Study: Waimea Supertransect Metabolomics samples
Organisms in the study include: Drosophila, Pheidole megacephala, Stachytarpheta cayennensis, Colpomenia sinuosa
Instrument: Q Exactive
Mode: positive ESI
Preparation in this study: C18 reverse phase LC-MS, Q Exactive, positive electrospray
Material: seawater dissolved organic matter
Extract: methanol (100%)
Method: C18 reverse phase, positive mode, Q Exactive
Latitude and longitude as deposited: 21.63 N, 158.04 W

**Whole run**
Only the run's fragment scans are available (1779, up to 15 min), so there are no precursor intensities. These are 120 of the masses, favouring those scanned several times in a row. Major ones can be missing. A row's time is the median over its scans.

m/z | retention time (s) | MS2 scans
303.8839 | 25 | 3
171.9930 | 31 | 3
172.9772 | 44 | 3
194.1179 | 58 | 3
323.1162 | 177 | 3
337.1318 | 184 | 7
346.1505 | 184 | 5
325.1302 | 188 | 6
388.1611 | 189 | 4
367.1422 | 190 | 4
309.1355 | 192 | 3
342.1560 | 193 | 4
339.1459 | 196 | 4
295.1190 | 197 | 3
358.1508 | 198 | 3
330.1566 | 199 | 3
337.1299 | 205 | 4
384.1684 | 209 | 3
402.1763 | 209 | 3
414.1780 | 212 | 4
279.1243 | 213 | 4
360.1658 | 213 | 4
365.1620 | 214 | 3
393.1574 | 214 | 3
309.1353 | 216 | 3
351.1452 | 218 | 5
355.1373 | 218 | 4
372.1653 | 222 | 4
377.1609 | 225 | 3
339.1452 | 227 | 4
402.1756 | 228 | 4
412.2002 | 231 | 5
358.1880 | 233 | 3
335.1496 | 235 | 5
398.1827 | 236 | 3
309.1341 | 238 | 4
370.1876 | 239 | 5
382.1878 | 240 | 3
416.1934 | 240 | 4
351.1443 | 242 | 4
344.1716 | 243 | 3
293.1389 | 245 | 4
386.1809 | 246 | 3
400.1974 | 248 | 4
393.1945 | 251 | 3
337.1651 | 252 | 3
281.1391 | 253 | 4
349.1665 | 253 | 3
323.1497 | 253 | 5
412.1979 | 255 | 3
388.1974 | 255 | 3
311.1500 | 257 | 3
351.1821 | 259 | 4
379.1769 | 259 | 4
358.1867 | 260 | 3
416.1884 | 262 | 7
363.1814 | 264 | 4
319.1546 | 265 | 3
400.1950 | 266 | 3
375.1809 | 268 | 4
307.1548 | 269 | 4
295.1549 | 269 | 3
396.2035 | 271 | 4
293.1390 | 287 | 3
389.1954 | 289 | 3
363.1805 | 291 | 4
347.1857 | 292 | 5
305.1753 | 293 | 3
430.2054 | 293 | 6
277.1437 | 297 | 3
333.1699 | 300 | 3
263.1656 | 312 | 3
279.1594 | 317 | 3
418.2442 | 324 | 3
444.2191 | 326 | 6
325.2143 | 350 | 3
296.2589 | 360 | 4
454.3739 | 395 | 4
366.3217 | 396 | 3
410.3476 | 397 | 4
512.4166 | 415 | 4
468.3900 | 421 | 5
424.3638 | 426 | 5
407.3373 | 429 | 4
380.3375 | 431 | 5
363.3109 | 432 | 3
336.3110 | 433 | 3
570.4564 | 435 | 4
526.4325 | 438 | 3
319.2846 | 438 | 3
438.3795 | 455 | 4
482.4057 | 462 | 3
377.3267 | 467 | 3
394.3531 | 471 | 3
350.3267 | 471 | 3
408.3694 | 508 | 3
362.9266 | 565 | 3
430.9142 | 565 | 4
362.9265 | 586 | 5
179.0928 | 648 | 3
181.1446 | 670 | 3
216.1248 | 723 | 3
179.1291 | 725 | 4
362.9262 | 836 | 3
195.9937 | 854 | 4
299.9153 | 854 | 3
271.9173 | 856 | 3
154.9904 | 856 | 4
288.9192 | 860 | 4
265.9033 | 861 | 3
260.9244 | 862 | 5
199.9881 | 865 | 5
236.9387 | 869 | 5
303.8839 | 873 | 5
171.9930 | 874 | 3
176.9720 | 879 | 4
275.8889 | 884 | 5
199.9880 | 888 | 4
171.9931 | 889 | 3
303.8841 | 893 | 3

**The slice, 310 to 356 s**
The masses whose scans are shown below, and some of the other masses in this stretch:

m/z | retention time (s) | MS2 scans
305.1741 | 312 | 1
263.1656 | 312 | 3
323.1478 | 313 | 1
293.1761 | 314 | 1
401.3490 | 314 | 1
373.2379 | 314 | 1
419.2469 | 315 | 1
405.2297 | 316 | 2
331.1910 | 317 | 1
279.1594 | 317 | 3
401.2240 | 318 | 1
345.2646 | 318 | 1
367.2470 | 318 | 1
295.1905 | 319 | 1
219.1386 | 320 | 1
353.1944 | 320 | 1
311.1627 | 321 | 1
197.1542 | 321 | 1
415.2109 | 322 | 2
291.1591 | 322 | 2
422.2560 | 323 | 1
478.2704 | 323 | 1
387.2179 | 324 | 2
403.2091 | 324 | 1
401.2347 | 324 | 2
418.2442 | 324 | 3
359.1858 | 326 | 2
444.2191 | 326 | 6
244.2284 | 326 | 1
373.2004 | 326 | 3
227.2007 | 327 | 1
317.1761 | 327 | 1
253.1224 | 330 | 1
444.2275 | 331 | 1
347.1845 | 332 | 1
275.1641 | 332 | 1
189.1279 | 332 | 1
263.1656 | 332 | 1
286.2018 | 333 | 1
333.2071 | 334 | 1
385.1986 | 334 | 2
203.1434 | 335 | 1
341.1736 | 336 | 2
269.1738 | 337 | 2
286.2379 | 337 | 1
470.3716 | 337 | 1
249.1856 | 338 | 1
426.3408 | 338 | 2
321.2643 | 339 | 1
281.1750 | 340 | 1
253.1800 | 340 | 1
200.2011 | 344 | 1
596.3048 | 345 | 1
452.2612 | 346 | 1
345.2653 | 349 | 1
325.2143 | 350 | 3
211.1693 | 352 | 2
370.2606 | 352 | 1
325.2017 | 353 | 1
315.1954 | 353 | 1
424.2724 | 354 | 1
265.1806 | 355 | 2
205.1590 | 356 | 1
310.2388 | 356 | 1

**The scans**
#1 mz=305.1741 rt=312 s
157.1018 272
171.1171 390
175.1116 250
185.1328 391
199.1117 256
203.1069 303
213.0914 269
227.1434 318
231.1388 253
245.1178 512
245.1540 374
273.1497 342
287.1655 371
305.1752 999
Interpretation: Tentative composition C16H26NaO4+. This ion alone may not settle the call.
Assigned peaks:
  m/z 157.1018 C12H13+
  m/z 171.1171 C13H15+
  m/z 175.1116 C12H15O+
  m/z 185.1328 C14H17+
  m/z 199.1117 C14H15O+
  m/z 203.1069 C13H15O2+
  m/z 227.1434 C16H19O+
  m/z 231.1388 C15H19O2+
  m/z 245.1540 C16H21O2+
  m/z 305.1752 precursor

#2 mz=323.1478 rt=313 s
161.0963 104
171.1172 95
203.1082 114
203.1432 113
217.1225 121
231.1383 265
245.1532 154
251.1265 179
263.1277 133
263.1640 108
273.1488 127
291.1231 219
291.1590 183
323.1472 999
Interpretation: Tentative composition C15H24NaO6+. This scan alone may not settle the call.
Assigned peaks:
  m/z 161.0963 C11H13O+
  m/z 171.1172 C13H15+
  m/z 203.1082 C13H15O2+
  m/z 203.1432 C14H19O+
  m/z 217.1225 C14H17O2+
  m/z 231.1383 C15H19O2+
  m/z 245.1532 C14H22NaO2+ (CH2O4 lost)
  m/z 251.1265 C12H20NaO4+ (C3H4O2 lost)
  m/z 263.1277 C13H20NaO4+ (C2H4O2 lost)
  m/z 291.1231 C14H20NaO5+ (CH4O lost)
  m/z 323.1472 precursor

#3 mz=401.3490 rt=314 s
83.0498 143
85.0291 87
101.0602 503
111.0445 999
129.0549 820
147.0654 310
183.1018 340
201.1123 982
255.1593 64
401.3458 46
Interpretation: Small ions: 101.0602 C5H9O2+, 85.0291 C4H5O2+, 83.0498 C5H7O+. Formula candidates: C21H45N4O3+, score 0.20. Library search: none.

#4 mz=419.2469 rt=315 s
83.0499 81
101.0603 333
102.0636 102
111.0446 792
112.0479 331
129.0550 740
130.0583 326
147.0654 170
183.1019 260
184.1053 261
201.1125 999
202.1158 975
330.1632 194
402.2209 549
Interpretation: Probably not a sample metabolite as such: magnesium adduct ion, MgC17H37N3O7+.

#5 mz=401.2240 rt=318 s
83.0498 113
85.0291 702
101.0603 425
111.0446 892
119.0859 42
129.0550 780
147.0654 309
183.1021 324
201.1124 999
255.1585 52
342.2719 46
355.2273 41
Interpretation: Small ions: 111.0446 C6H7O2+, 101.0603 C5H9O2+, 85.0291 C4H5O2+, 83.0498 C5H7O+. Formula: undetermined. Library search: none.

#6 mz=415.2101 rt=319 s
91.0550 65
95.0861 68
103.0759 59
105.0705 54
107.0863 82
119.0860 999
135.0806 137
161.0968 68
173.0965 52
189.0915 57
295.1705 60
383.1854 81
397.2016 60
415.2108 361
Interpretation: [M+Na]+ of C22H32O6, probably CC(=O)OC1(C)C(OC(=O)C2(C)OC2C)CCC2(C)CC(=O)C(=C(C)C)CC21. Likely class: Prenol lipids.
Chance of each structure for C22H32O6 [M+Na]+:
  CC(=O)OC1(C)C(OC(=O)C2(C)OC2C)CCC2(C)CC(=O)C(=C(C)C)CC21: 0.79
  none of these: 0.21
Assigned peaks:
  m/z 91.0550 C7H7+
  m/z 95.0861 C7H11+
  m/z 103.0759 C5H11O2+
  m/z 105.0705 C8H9+
  m/z 107.0863 C8H11+
  m/z 119.0860 C9H11+
  m/z 135.0806 C9H11O+
  m/z 161.0968 C11H13O+
  m/z 173.0965 C12H13O+
  m/z 189.0915 C12H13O2+
  m/z 295.1705 C20H23O2+
  m/z 383.1854 C21H28NaO5+ (CH4O lost)
  m/z 397.2016 C22H30NaO5+ (H2O lost)
  m/z 415.2108 precursor

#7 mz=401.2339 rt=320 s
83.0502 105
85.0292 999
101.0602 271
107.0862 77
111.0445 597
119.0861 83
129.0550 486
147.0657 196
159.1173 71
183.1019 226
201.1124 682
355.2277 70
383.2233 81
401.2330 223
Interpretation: C24H33O5+; most likely C24H32O5 as [M+H]+. No structure assigned.
Assigned peaks:
  m/z 83.0502 C5H7O+
  m/z 85.0292 C4H5O2+
  m/z 101.0602 C5H9O2+
  m/z 107.0862 C8H11+
  m/z 111.0445 C6H7O2+
  m/z 119.0861 C9H11+
  m/z 129.0550 C6H9O3+
  m/z 147.0657 C6H11O4+
  m/z 159.1173 C12H15+
  m/z 183.1019 C10H15O3+
  m/z 201.1124 C10H17O4+
  m/z 355.2277 C23H31O3+ (CH2O2 lost)
  m/z 383.2233 C24H31O4+ (H2O lost)
  m/z 401.2330 precursor

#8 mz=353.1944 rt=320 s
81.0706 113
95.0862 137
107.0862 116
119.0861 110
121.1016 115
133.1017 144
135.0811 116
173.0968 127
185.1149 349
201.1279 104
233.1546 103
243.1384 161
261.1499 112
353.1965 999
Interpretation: C19H29O6+; most likely C19H28O6 as [M+H]+. No structure assigned.
Assigned peaks:
  m/z 81.0706 C6H9+
  m/z 95.0862 C7H11+
  m/z 107.0862 C8H11+
  m/z 119.0861 C9H11+
  m/z 121.1016 C9H13+
  m/z 133.1017 C10H13+
  m/z 135.0811 C9H11O+
  m/z 173.0968 C12H13O+ (C7H16O5 lost)
  m/z 201.1279 C14H17O+ (C5H12O5 lost)
  m/z 233.1546 C15H21O2+ (C4H8O4 lost)
  m/z 243.1384 C16H19O2+
  m/z 261.1499 C16H21O3+ (C3H8O3 lost)
  m/z 353.1965 precursor

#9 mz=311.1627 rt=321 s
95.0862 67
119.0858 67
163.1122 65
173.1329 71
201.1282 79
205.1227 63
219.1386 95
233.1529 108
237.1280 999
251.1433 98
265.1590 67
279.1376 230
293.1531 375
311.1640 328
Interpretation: Tentative composition C20H23O3+. This scan alone may not settle the call.
Assigned peaks:
  m/z 95.0862 C7H11+
  m/z 119.0858 C9H11+ (C11H12O3 lost)
  m/z 163.1122 C11H15O+ (C9H8O2 lost)
  m/z 173.1329 C13H17+ (C7H6O3 lost)
  m/z 201.1282 C14H17O+ (C6H6O2 lost)
  m/z 205.1227 C13H17O2+ (C7H6O lost)
  m/z 219.1386 C14H19O2+ (C6H4O lost)
  m/z 237.1280 C17H17O+ (C3H6O2 lost)
  m/z 251.1433 C18H19O+ (C2H4O2 lost)
  m/z 265.1590 C19H21O+ (CH2O2 lost)
  m/z 311.1640 precursor

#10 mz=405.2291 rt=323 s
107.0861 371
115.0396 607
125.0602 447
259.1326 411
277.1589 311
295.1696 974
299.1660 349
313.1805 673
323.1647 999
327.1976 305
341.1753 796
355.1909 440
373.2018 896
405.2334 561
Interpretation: Small ions: 115.0396 C5H7O3+, 107.0861 C8H11+. Formula candidates: C23H33O6+, score 0.15. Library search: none.

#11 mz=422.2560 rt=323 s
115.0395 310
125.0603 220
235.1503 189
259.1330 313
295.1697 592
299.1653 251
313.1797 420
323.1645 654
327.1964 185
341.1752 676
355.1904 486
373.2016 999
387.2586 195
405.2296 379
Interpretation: Precursor loses NH3 to 405.2296. Small ions: 125.0603 C7H9O2+, 115.0395 C5H7O3+. Formula candidates: C23H36NO6+, score 0.17. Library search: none.

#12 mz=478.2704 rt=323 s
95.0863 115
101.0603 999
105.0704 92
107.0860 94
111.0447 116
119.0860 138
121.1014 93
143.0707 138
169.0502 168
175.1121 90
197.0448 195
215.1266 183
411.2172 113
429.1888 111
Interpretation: Small ions: 121.1014 C9H13+, 119.0860 C9H11+, 111.0447 C6H7O2+, 107.0860 C8H11+, 105.0704 C8H9+, 101.0603 C5H9O2+, 95.0863 C7H11+. Formula candidates: C28H36N3O4+, score 0.24. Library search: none.

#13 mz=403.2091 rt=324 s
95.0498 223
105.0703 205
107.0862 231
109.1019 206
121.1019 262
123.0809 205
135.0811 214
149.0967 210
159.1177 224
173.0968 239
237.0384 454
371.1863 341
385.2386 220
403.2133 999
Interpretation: Tentative composition C21H32NaO6+.
Assigned peaks:
  m/z 95.0498 C6H7O+
  m/z 105.0703 C8H9+
  m/z 107.0862 C8H11+
  m/z 109.1019 C8H13+
  m/z 121.1019 C9H13+
  m/z 123.0809 C8H11O+
  m/z 135.0811 C9H11O+
  m/z 149.0967 C10H13O+
  m/z 159.1177 C12H15+
  m/z 173.0968 C12H13O+
  m/z 237.0384 C9H10NaO6+ (C12H22 lost)
  m/z 371.1863 C20H28NaO5+ (CH4O lost)
  m/z 403.2133 precursor

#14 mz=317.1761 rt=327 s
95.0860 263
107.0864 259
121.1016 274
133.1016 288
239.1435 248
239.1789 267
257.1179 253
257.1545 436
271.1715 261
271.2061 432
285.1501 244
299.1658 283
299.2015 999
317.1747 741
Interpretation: Tentative composition C19H25O4+.
Assigned peaks:
  m/z 95.0860 C7H11+
  m/z 107.0864 C8H11+
  m/z 121.1016 C9H13+ (C10H12O4 lost)
  m/z 133.1016 C10H13+ (C9H12O4 lost)
  m/z 239.1435 C17H19O+ (C2H6O3 lost)
  m/z 257.1179 C16H17O3+ (C3H8O lost)
  m/z 257.1545 C17H21O2+ (C2H4O2 lost)
  m/z 271.1715 C18H23O2+ (CH2O2 lost)
  m/z 285.1501 C18H21O3+ (CH4O lost)
  m/z 299.1658 C19H23O3+ (H2O lost)
  m/z 317.1747 precursor

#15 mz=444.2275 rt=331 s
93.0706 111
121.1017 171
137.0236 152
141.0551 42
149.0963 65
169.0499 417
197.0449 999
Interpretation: Small ions: 121.1017 C9H13+, 93.0706 C7H9+. Formula: undetermined. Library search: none.

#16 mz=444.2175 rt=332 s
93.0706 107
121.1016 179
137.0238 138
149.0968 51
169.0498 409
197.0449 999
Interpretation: Tentative composition C28H30NO4+. This scan alone may not settle the call. Much of the strong signal is not assigned to this ion.

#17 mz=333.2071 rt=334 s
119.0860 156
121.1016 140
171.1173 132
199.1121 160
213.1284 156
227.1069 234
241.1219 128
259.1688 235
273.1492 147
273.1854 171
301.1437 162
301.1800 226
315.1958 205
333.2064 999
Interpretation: Tentative composition C20H29O4+.
Assigned peaks:
  m/z 119.0860 C9H11+
  m/z 121.1016 C9H13+
  m/z 171.1173 C13H15+ (C7H14O4 lost)
  m/z 199.1121 C14H15O+ (C6H14O3 lost)
  m/z 213.1284 C15H17O+ (C5H12O3 lost)
  m/z 273.1492 C17H21O3+ (C3H8O lost)
  m/z 273.1854 C18H25O2+ (C2H4O2 lost)
  m/z 301.1800 C19H25O3+ (CH4O lost)
  m/z 315.1958 C20H27O3+ (H2O lost)
  m/z 333.2064 precursor

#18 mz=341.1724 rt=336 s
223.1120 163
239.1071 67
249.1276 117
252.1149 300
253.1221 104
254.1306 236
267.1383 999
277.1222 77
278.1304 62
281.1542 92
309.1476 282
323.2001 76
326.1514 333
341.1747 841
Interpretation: Precursor loses CH4O to 309.1476. Formula candidates: C19H26NaO4+, score 0.19. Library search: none.

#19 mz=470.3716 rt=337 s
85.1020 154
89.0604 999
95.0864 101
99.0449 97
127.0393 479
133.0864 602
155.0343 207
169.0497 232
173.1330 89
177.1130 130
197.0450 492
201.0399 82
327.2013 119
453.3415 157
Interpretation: Tentative composition C23H52NO8+. This scan alone may not settle the call.
Chance of each structure for C23H48O8 [M+NH4]+:
  CCCCCCCCCOCCOCCOCCOCCOCCOCCOCCO: 0.38
  none of these: 0.62
Assigned peaks:
  m/z 85.1020 C6H13+
  m/z 89.0604 C4H9O2+
  m/z 95.0864 C7H11+
  m/z 99.0449 C5H7O2+
  m/z 127.0393 C6H7O3+
  m/z 133.0864 C6H13O3+
  m/z 155.0343 C7H7O4+
  m/z 169.0497 C8H9O4+
  m/z 173.1330 C13H17+
  m/z 177.1130 C8H17O4+
  m/z 327.2013 C14H31O8+ (C9H21N lost)

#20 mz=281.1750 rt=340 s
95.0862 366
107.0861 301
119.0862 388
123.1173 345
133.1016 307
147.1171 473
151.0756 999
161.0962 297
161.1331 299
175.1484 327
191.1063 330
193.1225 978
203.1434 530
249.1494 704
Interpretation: The ion is C16H25O4+. This scan alone may not settle the call.
Assigned peaks:
  m/z 95.0862 C7H11+ (C9H14O4 lost)
  m/z 107.0861 C8H11+ (C8H14O4 lost)
  m/z 119.0862 C9H11+ (C7H14O4 lost)
  m/z 123.1173 C9H15+ (C7H10O4 lost)
  m/z 133.1016 C10H13+ (C6H12O4 lost)
  m/z 147.1171 C11H15+ (C5H10O4 lost)
  m/z 151.0756 C9H11O2+ (C7H14O2 lost)
  m/z 161.0962 C11H13O+ (C5H12O3 lost)
  m/z 161.1331 C12H17+ (C4H8O4 lost)
  m/z 175.1484 C13H19+ (C3H6O4 lost)
  m/z 193.1225 C12H17O2+ (C4H8O2 lost)
  m/z 203.1434 C14H19O+ (C2H6O3 lost)
  m/z 249.1494 C15H21O3+ (CH4O lost)

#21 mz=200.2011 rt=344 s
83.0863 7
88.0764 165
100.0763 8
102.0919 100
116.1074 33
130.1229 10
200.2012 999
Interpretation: Likely Dodecanamide, CCCCCCCCCCCC(N)=O or a close isomer (C12H25NO, [M+H]+).
Assigned peaks:
  m/z 83.0863 C6H11+ (C6H15NO lost)
  m/z 88.0764 C4H10NO+ (C8H16 lost)
  m/z 100.0763 C5H10NO+ (C7H16 lost)
  m/z 102.0919 C5H12NO+ (C7H14 lost)
  m/z 116.1074 C6H14NO+ (C6H12 lost)
  m/z 130.1229 C7H16NO+ (C5H10 lost)
  m/z 200.2012 precursor

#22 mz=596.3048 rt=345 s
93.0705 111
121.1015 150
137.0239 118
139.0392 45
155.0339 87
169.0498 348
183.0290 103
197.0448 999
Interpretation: Small ions: 121.1015 C9H13+, 93.0705 C7H9+. Formula candidates: C30H46NO11+, score 0.12. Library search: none.

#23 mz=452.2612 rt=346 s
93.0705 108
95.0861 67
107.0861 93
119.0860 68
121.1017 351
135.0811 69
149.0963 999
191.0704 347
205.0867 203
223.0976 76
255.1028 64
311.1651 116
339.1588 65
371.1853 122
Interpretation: Small ions: 135.0811 C9H11O+, 121.1017 C9H13+, 119.0860 C9H11+, 107.0861 C8H11+, 95.0861 C7H11+, 93.0705 C7H9+. Formula: undetermined. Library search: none.

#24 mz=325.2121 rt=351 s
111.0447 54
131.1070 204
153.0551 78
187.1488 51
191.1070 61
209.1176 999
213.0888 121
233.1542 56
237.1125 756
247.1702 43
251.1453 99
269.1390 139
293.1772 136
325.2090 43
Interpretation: Formula candidates: C17H29N2O4+, score 0.56. If C17H29N2O4+: peaks explained: 247.1702 C16H23O2+, 237.1125 C13H17O4+, 233.1542 C15H21O2+, 213.0888 C9H13N2O4+, 209.1176 C12H17O3+, 191.1070 C12H15O2+, 187.1488 C14H19+, 153.0551 C8H9O3+, 131.1070 C7H15O2+, 111.0447 C6H7O2+. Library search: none.

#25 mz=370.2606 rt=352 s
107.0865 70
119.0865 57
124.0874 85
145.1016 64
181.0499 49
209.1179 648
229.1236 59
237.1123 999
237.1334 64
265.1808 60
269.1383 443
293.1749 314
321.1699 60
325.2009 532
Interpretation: Tentative composition C20H36NO5+.
Assigned peaks:
  m/z 107.0865 C8H11+
  m/z 119.0865 C9H11+
  m/z 145.1016 C11H13+
  m/z 181.0499 C9H9O4+
  m/z 209.1179 C12H17O3+ (C8H19NO2 lost)
  m/z 265.1808 C16H25O3+ (C4H11NO2 lost)
  m/z 269.1383 C14H21O5+ (C6H15N lost)
  m/z 293.1749 C17H25O4+
  m/z 325.2009 C18H29O5+ (C2H7N lost)

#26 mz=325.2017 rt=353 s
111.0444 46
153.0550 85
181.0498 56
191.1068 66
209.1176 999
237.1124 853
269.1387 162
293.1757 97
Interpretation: Tentative composition C18H29O5+.
Assigned peaks:
  m/z 111.0444 C6H7O2+
  m/z 153.0550 C8H9O3+ (C10H20O2 lost)
  m/z 181.0498 C9H9O4+ (C9H20O lost)
  m/z 191.1068 C12H15O2+ (C6H14O3 lost)
  m/z 209.1176 C12H17O3+ (C6H12O2 lost)
  m/z 237.1124 C13H17O4+ (C5H12O lost)
  m/z 269.1387 C14H21O5+ (C4H8 lost)
  m/z 293.1757 C17H25O4+ (CH4O lost)

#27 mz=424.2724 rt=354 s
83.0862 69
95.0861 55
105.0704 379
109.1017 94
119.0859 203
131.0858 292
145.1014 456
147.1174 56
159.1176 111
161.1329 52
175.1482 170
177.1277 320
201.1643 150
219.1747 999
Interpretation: Small ions: 161.1329 C12H17+, 159.1176 C12H15+, 147.1174 C11H15+, 145.1014 C11H13+, 131.0858 C10H11+, 119.0859 C9H11+, 109.1017 C8H13+, 105.0704 C8H9+, 95.0861 C7H11+, 83.0862 C6H11+. Formula candidates: C20H42NO6S+, score 0.14. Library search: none.

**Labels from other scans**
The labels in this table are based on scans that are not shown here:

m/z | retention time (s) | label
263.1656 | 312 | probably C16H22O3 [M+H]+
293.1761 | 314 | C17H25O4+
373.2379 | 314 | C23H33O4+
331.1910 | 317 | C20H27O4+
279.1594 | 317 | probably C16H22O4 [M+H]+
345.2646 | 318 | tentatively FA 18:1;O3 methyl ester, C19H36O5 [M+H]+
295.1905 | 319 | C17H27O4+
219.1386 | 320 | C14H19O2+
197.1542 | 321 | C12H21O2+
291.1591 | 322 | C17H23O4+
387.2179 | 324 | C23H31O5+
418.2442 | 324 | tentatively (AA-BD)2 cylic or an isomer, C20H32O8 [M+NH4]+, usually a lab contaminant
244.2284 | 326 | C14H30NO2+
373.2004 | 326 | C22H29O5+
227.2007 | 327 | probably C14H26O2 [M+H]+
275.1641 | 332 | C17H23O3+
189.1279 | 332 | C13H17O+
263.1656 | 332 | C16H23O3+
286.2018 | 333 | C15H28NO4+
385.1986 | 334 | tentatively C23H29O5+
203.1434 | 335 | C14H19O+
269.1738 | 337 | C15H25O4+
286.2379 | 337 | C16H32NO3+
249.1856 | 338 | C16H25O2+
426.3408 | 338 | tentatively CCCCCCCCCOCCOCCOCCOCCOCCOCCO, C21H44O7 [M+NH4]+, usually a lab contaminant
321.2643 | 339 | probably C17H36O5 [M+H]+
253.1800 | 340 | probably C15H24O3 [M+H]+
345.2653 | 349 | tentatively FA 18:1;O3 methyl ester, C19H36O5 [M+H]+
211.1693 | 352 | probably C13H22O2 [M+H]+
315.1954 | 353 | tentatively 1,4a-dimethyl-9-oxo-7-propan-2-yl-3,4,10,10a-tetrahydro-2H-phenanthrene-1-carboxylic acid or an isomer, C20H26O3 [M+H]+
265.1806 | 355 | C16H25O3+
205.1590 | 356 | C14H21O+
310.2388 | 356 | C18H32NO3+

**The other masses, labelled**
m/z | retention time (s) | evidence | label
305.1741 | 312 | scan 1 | tentatively C16H26NaO4+
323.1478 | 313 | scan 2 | tentatively C15H24NaO6+
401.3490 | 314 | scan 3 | not assigned
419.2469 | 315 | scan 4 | probably a magnesium adduct ion
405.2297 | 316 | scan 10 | not assigned
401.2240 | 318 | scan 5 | not assigned
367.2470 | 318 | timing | probably [M+Na]+ of the molecule that gives 345.2646 (tentatively FA 18:1;O3 methyl ester)
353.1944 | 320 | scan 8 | probably C19H28O6 [M+H]+
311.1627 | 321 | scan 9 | tentatively C20H23O3+
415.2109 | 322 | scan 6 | likely CC(=O)OC1(C)C(OC(=O)C2(C)OC2C)CCC2(C)CC(=O)C(=C(C)C)CC21, C22H32O6 [M+Na]+
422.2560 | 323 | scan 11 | not assigned
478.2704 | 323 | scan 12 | not assigned
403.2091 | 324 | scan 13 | tentatively C21H32NaO6+
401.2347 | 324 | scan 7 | probably C24H32O5 [M+H]+
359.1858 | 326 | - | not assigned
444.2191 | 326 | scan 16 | tentatively C28H30NO4+ (the spectrum may be mixed)
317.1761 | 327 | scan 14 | tentatively C19H25O4+
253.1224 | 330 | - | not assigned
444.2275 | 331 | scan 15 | not assigned
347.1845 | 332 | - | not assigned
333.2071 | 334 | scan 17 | tentatively C20H29O4+
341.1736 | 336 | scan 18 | not assigned
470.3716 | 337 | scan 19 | tentatively C23H52NO8+
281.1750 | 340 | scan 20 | probably C16H25O4+
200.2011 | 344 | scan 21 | likely Dodecanamide or an isomer, C12H25NO [M+H]+, usually a lab contaminant
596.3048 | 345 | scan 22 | not assigned
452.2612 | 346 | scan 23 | not assigned
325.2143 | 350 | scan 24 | not assigned
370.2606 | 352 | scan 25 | tentatively C20H36NO5+
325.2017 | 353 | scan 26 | tentatively C18H29O5+
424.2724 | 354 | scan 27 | not assigned

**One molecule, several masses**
- At 318 s, 2 masses probably come from one molecule, tentatively FA 18:1;O3 methyl ester (C19H36O5): 345.2646 [M+H]+ and 367.2470 [M+Na]+.